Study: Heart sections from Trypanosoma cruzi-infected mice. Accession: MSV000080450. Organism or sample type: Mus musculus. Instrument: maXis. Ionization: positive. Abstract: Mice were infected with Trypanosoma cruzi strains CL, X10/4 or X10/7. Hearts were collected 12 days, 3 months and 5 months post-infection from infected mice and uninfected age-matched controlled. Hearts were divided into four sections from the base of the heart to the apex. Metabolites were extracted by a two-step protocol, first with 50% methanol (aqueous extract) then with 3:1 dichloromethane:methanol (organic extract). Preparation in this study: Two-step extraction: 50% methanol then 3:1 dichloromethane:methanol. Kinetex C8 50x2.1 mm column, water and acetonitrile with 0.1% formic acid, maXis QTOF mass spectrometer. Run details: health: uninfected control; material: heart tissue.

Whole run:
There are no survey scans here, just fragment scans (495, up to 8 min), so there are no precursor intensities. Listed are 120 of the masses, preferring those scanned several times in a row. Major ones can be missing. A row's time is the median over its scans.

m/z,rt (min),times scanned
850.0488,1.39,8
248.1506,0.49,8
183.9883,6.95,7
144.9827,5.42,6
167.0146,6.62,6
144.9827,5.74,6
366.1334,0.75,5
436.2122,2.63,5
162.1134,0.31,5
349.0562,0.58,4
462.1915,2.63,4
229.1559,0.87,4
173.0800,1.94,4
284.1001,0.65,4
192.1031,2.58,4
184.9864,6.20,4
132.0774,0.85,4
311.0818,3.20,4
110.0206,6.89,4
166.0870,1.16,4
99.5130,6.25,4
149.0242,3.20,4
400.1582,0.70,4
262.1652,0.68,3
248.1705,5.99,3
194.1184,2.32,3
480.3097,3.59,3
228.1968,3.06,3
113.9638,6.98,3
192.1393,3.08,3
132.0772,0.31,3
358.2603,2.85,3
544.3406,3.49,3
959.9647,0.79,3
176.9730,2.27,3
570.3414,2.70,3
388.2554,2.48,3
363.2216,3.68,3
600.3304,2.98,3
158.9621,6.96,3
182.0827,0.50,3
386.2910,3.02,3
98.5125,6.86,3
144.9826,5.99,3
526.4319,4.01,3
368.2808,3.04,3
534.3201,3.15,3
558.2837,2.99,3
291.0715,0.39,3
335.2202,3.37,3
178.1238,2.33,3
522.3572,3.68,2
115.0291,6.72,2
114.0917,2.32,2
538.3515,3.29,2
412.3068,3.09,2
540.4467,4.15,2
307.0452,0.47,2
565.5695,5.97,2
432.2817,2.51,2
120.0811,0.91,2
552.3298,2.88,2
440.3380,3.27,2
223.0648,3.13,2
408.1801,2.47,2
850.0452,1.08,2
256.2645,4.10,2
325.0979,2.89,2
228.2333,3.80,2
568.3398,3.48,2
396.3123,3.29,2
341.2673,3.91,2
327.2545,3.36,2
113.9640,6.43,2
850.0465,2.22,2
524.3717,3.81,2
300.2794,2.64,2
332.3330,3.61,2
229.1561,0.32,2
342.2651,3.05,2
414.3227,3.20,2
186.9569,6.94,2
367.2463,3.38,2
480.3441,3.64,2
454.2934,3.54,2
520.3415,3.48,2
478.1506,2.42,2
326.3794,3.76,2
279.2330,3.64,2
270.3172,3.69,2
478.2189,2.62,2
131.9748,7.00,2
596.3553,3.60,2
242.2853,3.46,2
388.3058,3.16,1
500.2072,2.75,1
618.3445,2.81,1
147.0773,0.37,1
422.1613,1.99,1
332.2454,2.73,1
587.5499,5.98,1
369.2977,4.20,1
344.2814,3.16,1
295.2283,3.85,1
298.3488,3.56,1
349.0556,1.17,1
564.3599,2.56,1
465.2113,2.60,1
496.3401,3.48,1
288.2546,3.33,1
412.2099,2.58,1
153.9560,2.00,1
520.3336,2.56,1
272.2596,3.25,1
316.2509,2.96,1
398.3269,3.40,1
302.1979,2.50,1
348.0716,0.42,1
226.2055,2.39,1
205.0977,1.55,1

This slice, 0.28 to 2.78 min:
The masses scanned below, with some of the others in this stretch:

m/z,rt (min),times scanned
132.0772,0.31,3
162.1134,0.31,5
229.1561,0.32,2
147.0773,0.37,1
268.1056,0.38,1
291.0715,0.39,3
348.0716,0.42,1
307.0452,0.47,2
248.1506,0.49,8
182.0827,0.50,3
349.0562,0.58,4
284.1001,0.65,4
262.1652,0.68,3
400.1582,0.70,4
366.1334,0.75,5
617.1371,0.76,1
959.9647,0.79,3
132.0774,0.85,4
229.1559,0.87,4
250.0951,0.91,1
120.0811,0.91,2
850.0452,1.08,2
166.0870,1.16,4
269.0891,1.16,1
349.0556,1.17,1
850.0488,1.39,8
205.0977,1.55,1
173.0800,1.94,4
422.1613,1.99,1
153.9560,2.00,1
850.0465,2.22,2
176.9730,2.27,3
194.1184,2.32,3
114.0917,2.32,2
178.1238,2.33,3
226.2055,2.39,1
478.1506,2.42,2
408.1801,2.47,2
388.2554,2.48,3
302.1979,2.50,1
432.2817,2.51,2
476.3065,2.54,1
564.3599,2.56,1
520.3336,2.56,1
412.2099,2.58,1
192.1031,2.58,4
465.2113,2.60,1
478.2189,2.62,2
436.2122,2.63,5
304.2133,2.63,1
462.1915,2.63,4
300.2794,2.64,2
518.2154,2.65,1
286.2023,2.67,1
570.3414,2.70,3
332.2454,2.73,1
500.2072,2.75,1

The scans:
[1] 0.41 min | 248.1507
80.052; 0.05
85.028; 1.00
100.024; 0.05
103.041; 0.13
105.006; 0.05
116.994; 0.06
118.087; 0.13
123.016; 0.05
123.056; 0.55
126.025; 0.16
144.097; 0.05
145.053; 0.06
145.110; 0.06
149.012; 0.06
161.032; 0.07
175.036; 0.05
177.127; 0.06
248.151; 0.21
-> Tentatively the lipid CAR 4:0;O (C11H21NO5, [M+H]+). A better scan would help confirm this. (p = 0.60).
Peak formulas, by exact mass:
- 85.028: C4H5O2+
- 103.041: C4H7O3+
- 118.087: C5H12NO2+
- 248.151: C11H22NO5+ precursor

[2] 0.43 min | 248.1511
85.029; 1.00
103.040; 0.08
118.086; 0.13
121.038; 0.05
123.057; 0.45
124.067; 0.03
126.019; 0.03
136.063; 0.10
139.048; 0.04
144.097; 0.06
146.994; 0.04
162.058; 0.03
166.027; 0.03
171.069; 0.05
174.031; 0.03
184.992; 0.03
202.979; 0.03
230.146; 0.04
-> Tentatively the lipid CAR 4:0;O (C11H21NO5, [M+H]+). A better scan would help confirm this. (p = 0.60).
Peak formulas, by exact mass:
- 85.029: C4H5O2+
- 103.040: C4H7O3+
- 118.086: C5H12NO2+

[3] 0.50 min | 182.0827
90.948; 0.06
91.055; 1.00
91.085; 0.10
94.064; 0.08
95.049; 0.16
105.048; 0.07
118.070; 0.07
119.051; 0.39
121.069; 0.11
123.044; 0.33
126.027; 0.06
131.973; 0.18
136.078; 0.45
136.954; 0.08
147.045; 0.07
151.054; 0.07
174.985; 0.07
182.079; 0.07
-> [M+H]+ of C9H11NO3, probably Tyrosine, NC(Cc1ccc(O)cc1)C(=O)O. A better scan would help confirm this. (p = 0.85).
Chance of each structure for C9H11NO3 [M+H]+:
- Tyrosine, NC(Cc1ccc(O)cc1)C(=O)O 0.85
- other 0.15
Peak formulas, by exact mass:
- 91.055: C7H7+ benzyl/tropylium
- 94.064: C6H8N+ loss of C3H4O3
- 95.049: C6H7O+ (*c1ccc(O)cc1)
- 119.051: C8H7O+ loss of CH5NO2
- 123.044: C7H7O2+ loss of C2H5NO
- 136.078: C8H10NO+ tyrosine immonium
- 147.045: C9H7O2+ loss of H2O + NH3

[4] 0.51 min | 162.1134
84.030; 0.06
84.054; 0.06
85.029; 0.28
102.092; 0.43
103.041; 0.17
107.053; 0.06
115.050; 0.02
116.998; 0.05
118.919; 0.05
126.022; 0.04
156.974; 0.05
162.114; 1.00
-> The ion is C7H16NO3+. A better scan would help confirm this. (p = 0.95).
Peak formulas, by exact mass:
- 85.029: C4H5O2+
- 102.092: C5H12NO+ loss of C2H4O2
- 162.114: C7H16NO3+ precursor

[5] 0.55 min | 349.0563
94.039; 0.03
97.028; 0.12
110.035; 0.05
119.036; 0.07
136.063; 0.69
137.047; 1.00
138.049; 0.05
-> [M+H]+ of C10H13N4O8P; best candidate, uncertain: Inosine-5'-monophosphate, O=c1nc[nH]c2c1ncn2C1OC(COP(=O)(O)O)C(O)C1O. (p = 0.67). Likely class: Purine nucleotides.
Chance of each structure for C10H13N4O8P [M+H]+:
- Inosine-5'-monophosphate, O=c1nc[nH]c2c1ncn2C1OC(COP(=O)(O)O)C(O)C1O 0.67
- other 0.33
Peak formulas, by exact mass:
- 97.028: C5H5O2+
- 110.035: C4H4N3O+

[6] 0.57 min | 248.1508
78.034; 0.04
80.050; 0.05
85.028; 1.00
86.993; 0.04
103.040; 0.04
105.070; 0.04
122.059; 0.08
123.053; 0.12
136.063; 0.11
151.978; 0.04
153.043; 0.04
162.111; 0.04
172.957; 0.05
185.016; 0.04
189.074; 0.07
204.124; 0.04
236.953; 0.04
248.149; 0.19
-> Tentatively the lipid CAR 4:0;O (C11H21NO5, [M+H]+). (p = 0.62).
Peak formulas, by exact mass:
- 78.034: C5H4N+
- 80.050: C5H6N+
- 85.028: C4H5O2+
- 103.040: C4H7O3+
- 204.124: C9H18NO4+ loss of C2H4O
- 248.149: C11H22NO5+ precursor

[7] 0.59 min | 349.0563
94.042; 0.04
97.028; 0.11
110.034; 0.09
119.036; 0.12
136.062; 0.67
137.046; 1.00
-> [M+H]+ of C10H13N4O8P; best candidate, uncertain: Inosine-5'-monophosphate, O=c1nc[nH]c2c1ncn2C1OC(COP(=O)(O)O)C(O)C1O. (p = 0.67).
Chance of each structure for C10H13N4O8P [M+H]+:
- Inosine-5'-monophosphate, O=c1nc[nH]c2c1ncn2C1OC(COP(=O)(O)O)C(O)C1O 0.67
- other 0.33
Peak formulas, by exact mass:
- 97.028: C5H5O2+
- 110.034: C4H4N3O+
- 136.062: C4H10NO4+

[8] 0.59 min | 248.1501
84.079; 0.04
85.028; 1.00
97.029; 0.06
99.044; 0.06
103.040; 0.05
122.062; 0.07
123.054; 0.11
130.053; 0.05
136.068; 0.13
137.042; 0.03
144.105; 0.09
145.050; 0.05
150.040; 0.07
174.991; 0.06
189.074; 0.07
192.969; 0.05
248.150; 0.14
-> Tentatively the lipid CAR 4:0;O (C11H21NO5, [M+H]+). A better scan would help confirm this. (p = 0.52).
Peak formulas, by exact mass:
- 85.028: C4H5O2+
- 97.029: C5H5O2+
- 99.044: C5H7O2+
- 103.040: C4H7O3+
- 122.062: C7H8NO+
- 145.050: C6H9O4+
- 150.040: C4H8NO5+ loss of C7H14
- 248.150: C11H22NO5+ precursor

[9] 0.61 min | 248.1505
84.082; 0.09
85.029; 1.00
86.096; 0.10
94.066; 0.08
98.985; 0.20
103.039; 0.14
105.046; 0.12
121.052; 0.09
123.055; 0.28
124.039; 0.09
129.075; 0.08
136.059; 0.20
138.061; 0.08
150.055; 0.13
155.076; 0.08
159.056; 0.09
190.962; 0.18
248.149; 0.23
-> Tentatively the lipid CAR 4:0;O (C11H21NO5, [M+H]+). A better scan would help confirm this. (p = 0.54).
Peak formulas, by exact mass:
- 84.082: C5H10N+
- 85.029: C4H5O2+
- 86.096: C5H12N+
- 94.066: C6H8N+
- 103.039: C4H7O3+
- 124.039: C6H6NO2+
- 136.059: C4H10NO4+
- 150.055: C8H8NO2+
- 248.149: C11H22NO5+ precursor

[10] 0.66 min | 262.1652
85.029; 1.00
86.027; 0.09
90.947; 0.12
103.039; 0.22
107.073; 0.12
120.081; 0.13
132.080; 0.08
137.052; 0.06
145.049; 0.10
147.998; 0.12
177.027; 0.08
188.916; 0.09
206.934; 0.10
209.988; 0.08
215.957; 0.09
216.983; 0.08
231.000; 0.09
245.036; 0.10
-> Ion C12H24NO5+, likely [M+H]+ of C12H23NO5; structure open. A better scan would help confirm this. (p = 0.70).
Peak formulas, by exact mass:
- 85.029: C4H5O2+
- 103.039: C4H7O3+
- 120.081: C8H10N+
- 132.080: C9H10N+
- 145.049: C6H9O4+

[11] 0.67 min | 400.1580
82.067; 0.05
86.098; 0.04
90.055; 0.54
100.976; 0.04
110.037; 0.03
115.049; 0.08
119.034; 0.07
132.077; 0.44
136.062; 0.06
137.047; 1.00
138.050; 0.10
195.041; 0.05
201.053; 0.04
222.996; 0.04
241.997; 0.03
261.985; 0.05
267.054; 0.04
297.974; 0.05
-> Fragments with one fitting formula: 115.049 C4H7N2O2+, 90.055 C3H8NO2+.

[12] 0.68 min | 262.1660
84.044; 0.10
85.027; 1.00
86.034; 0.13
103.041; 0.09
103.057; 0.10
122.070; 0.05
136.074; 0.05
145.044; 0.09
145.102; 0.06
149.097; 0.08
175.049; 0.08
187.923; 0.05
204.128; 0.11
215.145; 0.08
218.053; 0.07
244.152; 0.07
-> Tentative composition C12H24NO5+. A better scan would help confirm this. Some main peaks are unassigned, so the spectrum may be mixed.

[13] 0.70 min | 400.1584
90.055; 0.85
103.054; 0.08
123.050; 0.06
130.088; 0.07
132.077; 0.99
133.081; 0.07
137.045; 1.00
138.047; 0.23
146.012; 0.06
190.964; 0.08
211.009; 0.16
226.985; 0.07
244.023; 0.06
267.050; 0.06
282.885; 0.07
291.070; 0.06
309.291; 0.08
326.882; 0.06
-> Fragments with one fitting formula: 130.088 C6H12NO2+, 90.055 C3H8NO2+.

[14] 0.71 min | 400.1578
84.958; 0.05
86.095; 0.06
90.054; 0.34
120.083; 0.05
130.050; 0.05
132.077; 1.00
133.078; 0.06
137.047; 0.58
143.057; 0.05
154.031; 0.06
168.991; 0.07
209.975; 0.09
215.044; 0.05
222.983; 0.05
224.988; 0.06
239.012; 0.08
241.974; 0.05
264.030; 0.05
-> Fragments with one fitting formula: 90.054 C3H8NO2+, 86.095 C5H12N+.

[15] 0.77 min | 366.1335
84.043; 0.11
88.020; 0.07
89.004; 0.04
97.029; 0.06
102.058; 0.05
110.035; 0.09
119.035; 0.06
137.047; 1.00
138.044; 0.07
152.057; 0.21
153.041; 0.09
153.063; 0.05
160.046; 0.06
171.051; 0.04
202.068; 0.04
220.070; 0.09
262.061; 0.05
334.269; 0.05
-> Candidate ion formulas, none certain: C13H24N3O7S+ 0.08.

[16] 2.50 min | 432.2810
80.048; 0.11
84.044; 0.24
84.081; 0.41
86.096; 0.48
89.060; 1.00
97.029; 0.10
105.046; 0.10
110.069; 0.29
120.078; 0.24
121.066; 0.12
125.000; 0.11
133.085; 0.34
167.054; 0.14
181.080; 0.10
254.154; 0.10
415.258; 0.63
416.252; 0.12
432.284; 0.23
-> Precursor loses NH3 to 415.258. Fragments with one fitting formula: 89.060 C4H9O2+, 86.096 C5H12N+, 84.081 C5H10N+. Possible markers: 89.060 (polyethylene glycol unit), 86.096 (leucine or isoleucine immonium), 84.081 (lysine or pipecolate immonium).

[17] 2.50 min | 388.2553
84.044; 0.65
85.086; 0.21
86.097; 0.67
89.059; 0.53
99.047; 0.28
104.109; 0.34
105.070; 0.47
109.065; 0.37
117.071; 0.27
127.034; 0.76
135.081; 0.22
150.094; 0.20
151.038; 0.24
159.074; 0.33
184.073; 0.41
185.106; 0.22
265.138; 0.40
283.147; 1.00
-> Fragments with one fitting formula: 117.071 C9H9+, 105.070 C8H9+, 104.109 C5H14NO+, 89.059 C4H9O2+, 86.097 C5H12N+. Possible markers: 104.109 (choline), 89.059 (polyethylene glycol unit).

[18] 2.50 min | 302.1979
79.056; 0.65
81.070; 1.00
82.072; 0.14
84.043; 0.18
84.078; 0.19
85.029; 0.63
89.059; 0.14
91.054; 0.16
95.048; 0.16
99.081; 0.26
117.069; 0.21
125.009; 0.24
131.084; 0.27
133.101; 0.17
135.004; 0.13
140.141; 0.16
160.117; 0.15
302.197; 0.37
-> Ion C15H28NO5+, likely [M+H]+ of C15H27NO5; structure open. A better scan would help confirm this. (p = 0.71).
Peak formulas, by exact mass:
- 79.056: C6H7+
- 81.070: C6H9+
- 84.043: C4H6NO+
- 85.029: C4H5O2+
- 89.059: C4H9O2+
- 91.054: C7H7+
- 95.048: C6H7O+
- 99.081: C6H11O+
- 117.069: C9H9+
- 131.084: C10H11+
- 133.101: C10H13+
- 302.197: C15H28NO5+ precursor

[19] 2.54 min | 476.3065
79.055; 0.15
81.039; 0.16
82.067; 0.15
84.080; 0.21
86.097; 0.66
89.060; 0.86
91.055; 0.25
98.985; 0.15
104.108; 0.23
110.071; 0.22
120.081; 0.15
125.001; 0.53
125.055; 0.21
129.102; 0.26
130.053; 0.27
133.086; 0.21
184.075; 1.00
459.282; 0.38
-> Precursor loses NH3 to 459.282. Fragments with one fitting formula: 120.081 C8H10N+, 104.108 C5H14NO+, 91.055 C7H7+, 89.060 C4H9O2+, 86.097 C5H12N+, 84.080 C5H10N+, 82.067 C5H8N+, 79.055 C6H7+. Possible markers: 120.081 (phenylalanine immonium), 104.108 (choline), 91.055 (benzyl or tropylium). Candidate ion formulas, none certain: C24H43N3NaO5+ 0.10.

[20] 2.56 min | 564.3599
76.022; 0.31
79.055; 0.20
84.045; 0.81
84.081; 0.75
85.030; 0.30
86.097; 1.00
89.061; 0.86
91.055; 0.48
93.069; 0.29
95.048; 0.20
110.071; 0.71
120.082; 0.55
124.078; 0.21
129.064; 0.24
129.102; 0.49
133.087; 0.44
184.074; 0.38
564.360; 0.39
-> Fragments with one fitting formula: 91.055 C7H7+, 89.061 C4H9O2+, 86.097 C5H12N+, 84.081 C5H10N+, 84.045 C4H6NO+, 79.055 C6H7+. Possible markers: 91.055 (benzyl or tropylium), 89.061 (polyethylene glycol unit), 84.081 (lysine or pipecolate immonium).

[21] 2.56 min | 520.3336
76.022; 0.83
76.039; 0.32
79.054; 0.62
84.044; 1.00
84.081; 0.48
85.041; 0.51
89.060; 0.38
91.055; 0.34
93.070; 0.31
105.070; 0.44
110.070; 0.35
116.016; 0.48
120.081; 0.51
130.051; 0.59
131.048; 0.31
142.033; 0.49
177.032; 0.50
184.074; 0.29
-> Tentative composition C22H50NO12+. A better scan would help confirm this. (p = 0.76).
Peak formulas, by exact mass:
- 79.054: C6H7+
- 89.060: C4H9O2+
- 91.055: C7H7+
- 93.070: C7H9+
- 105.070: C8H9+
- 131.048: C9H7O+

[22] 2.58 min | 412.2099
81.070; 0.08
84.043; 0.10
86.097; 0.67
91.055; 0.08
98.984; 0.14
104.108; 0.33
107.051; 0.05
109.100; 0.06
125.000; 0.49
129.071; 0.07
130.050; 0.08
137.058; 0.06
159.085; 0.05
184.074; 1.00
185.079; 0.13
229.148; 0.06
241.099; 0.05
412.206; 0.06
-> Tentatively the lipid LPC 9:1;O (C17H34NO8P, [M+H]+). (p = 0.86).
Peak formulas, by exact mass:
- 81.070: C6H9+
- 84.043: C4H6NO+
- 86.097: C5H12N+
- 91.055: C7H7+
- 98.984: H4O4P+
- 104.108: C5H14NO+
- 107.051: C7H7O+
- 125.000: C2H6O4P+
- 129.071: C10H9+
- 130.050: C5H8NO3+
- 412.206: C17H35NO8P+ precursor

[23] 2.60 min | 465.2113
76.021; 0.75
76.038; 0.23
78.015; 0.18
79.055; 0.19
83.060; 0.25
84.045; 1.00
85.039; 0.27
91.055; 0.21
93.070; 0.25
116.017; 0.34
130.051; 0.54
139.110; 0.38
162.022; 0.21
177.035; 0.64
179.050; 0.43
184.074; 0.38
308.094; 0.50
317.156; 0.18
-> Fragments with one fitting formula: 85.039 C3H5N2O+, 84.045 C4H6NO+, 79.055 C6H7+. Possible markers: 84.045 (glutamate or glutamine fragment).

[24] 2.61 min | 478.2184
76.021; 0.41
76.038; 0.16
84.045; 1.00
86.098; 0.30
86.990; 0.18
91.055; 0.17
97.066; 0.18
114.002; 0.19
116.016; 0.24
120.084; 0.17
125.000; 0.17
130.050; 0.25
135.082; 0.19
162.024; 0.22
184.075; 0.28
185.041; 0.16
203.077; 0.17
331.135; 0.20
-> Tentative composition C19H38NNaO9P+. Another ion of the same compound would help confirm this. (p = 0.67).
Peak formulas, by exact mass:
- 76.038: C2H6NO2+
- 84.045: C4H6NO+
- 91.055: C7H7+
- 97.066: C6H9O+
- 130.050: C5H8NO3+
- 135.082: C9H11O+
- 185.041: C6H10NaO5+

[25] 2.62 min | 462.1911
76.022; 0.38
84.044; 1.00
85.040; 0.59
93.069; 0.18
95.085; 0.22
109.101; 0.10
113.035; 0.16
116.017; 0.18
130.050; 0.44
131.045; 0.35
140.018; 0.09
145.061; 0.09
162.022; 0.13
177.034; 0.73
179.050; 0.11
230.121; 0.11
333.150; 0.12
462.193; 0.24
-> Ion C19H32N3O8S+, likely [M+H]+ of C19H31N3O8S; structure open. (p = 0.83).
Chance of each structure for C19H31N3O8S [M+H]+:
- CCCCCC1OC(=O)CC1SCC(NC(=O)CCC(N)C(=O)O)C(=O)NCC(=O)O (in silico) 0.08
- CCCCC=CC(CC(=O)O)SCC(NC(=O)CCC(N)C(=O)O)C(=O)NCC(=O)O (in silico) 0.03
- other 0.89
Peak formulas, by exact mass:
- 76.022: C2H6NS+
- 84.044: C4H6NO+
- 85.040: C3H5N2O+
- 93.069: C7H9+
- 95.085: C7H11+
- 109.101: C8H13+
- 113.035: C4H5N2O2+
- 116.017: C4H6NOS+
- 130.050: C5H8NO3+
- 131.045: C4H7N2O3+
- 145.061: C5H9N2O3+
- 162.022: C5H8NO3S+
- 230.121: C11H20NO2S+
- 333.150: C14H25N2O5S+
- 462.193: C19H32N3O8S+ precursor

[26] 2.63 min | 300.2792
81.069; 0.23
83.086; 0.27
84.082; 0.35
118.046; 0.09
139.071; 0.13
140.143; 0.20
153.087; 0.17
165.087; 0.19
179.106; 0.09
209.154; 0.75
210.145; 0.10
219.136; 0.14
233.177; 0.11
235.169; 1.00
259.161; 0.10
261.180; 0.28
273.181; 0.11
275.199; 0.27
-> Fragments with one fitting formula: 84.082 C5H10N+, 83.086 C6H11+. Possible markers: 84.082 (lysine or pipecolate immonium).

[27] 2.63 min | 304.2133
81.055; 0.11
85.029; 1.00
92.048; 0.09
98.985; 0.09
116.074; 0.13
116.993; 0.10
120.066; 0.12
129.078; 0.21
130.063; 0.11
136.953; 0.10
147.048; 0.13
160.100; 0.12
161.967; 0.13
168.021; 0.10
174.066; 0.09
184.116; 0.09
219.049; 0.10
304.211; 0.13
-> The ion is C15H30NO5+. (p = 0.91). Likely class: Fatty Acyls. A better scan would help confirm this.
Peak formulas, by exact mass:
- 85.029: C4H5O2+
- 120.066: C4H10NO3+
- 304.211: C15H30NO5+ precursor

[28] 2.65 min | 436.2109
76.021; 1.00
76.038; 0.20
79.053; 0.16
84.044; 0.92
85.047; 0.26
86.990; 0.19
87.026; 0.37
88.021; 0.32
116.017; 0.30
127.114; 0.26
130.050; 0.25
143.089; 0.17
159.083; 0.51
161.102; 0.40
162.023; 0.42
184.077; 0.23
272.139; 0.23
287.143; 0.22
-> Ion C18H34N3O7S+, likely [M+H]+ of C18H33N3O7S; structure open. (p = 0.84).
Chance of each structure for C18H33N3O7S [M+H]+:
- NC(CCC(=O)NC(CSCCCCCCCCO)C(=O)NCC(=O)O)C(=O)O (in silico) 0.06
- CCCCCC(CCO)SCC(NC(=O)CCC(N)C(=O)O)C(=O)NCC(=O)O (in silico) 0.05
- Glutamyl-S-(C8H17O)-cysteinylglycine, CCCCCCCC(O)SCC(NC(=O)CCC(N)C(=O)O)C(=O)NCC(=O)O 0.03
- other 0.86
Peak formulas, by exact mass:
- 76.021: C2H6NS+
- 76.038: C2H6NO2+
- 84.044: C4H6NO+
- 86.990: C3H3OS+
- 87.026: C4H7S+
- 88.021: C3H6NS+
- 116.017: C4H6NOS+
- 130.050: C5H8NO3+
- 143.089: C8H15S+
- 159.083: C8H15OS+
- 162.023: C5H8NO3S+
- 272.139: C15H18N3O2+
- 287.143: C13H23N2O3S+

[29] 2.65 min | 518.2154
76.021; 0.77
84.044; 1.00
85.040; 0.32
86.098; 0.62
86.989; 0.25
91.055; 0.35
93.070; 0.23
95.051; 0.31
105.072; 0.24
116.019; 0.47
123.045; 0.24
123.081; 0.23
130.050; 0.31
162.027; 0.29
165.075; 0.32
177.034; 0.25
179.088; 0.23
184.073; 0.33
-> Fragments with one fitting formula: 130.050 C5H8NO3+, 95.051 C6H7O+, 91.055 C7H7+, 85.040 C3H5N2O+. Possible markers: 91.055 (benzyl or tropylium).

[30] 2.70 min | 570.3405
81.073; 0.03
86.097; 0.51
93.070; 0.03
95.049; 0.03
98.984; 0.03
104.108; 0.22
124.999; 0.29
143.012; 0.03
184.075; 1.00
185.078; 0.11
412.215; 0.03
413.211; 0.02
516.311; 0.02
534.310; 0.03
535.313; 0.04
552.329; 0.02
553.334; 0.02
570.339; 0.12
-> Fragments with one fitting formula: 104.108 C5H14NO+, 86.097 C5H12N+. Possible markers: 104.108 (choline).

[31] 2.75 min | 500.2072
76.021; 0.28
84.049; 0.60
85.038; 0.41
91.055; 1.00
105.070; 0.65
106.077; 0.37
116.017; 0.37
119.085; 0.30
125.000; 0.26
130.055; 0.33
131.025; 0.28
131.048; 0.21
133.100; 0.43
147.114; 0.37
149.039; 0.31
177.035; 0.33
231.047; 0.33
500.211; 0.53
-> Fragments with one fitting formula: 91.055 C7H7+. Possible markers: 91.055 (benzyl or tropylium).

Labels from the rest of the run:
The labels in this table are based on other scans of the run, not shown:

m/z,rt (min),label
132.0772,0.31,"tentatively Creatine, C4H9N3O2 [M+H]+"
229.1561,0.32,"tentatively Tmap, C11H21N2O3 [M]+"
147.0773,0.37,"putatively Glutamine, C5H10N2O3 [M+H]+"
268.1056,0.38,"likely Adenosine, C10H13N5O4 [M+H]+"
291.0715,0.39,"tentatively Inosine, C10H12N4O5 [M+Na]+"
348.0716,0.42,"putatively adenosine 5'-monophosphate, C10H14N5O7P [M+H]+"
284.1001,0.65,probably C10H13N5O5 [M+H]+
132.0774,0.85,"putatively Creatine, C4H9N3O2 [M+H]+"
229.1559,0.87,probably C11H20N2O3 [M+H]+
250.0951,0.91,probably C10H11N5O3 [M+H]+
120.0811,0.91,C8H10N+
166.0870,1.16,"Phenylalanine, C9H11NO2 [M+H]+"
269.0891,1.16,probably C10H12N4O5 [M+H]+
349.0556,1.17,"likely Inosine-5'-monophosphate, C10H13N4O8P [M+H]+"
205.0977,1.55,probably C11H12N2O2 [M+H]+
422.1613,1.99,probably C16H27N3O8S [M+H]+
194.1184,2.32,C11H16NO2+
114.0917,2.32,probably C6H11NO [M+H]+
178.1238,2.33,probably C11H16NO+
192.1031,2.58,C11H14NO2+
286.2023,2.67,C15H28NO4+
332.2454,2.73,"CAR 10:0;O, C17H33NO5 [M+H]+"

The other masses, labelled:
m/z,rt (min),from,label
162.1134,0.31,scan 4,probably C7H16NO3+
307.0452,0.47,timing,probably [M+K]+ of the molecule that gives 291.0715 (tentatively Inosine)
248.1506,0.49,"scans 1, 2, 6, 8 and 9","tentatively CAR 4:0;O, C11H21NO5 [M+H]+"
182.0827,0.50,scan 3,"likely Tyrosine, C9H11NO3 [M+H]+"
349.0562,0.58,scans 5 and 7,"tentatively Inosine-5'-monophosphate, C10H13N4O8P [M+H]+"
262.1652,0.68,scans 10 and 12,probably C12H23NO5 [M+H]+
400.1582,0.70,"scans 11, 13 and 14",unknown
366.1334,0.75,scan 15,unknown
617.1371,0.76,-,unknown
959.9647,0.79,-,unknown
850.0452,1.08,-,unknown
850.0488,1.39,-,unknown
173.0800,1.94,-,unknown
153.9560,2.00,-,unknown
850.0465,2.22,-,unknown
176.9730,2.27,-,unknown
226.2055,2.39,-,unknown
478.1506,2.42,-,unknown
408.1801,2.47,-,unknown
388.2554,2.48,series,"likely a PEG-type polymer or detergent, in a series 44.026 Da apart in neutral mass"
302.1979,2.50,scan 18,probably C15H27NO5 [M+H]+
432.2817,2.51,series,"likely a PEG-type polymer or detergent, in a series 44.026 Da apart in neutral mass"
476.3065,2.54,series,"likely a PEG-type polymer or detergent, in a series 44.026 Da apart in neutral mass"
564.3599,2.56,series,"likely a PEG-type polymer or detergent, in a series 44.026 Da apart in neutral mass"
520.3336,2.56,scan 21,"tentatively C22H50NO12+, in a PEG-type series, so probably a contaminant"
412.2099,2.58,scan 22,"tentatively LPC 9:1;O, C17H34NO8P [M+H]+"
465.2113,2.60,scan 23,unknown
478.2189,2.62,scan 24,tentatively C19H38NNaO9P+
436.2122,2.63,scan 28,probably C18H33N3O7S [M+H]+
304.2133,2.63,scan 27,probably C15H30NO5+
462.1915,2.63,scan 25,probably C19H31N3O8S [M+H]+
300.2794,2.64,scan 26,unknown
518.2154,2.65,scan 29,unknown
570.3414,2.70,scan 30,unknown
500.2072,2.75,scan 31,unknown

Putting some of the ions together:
- At 0.39 min, 2 masses probably come from one molecule, tentatively Inosine (C10H12N4O5): 291.0715 [M+Na]+ and 307.0452 [M+K]+.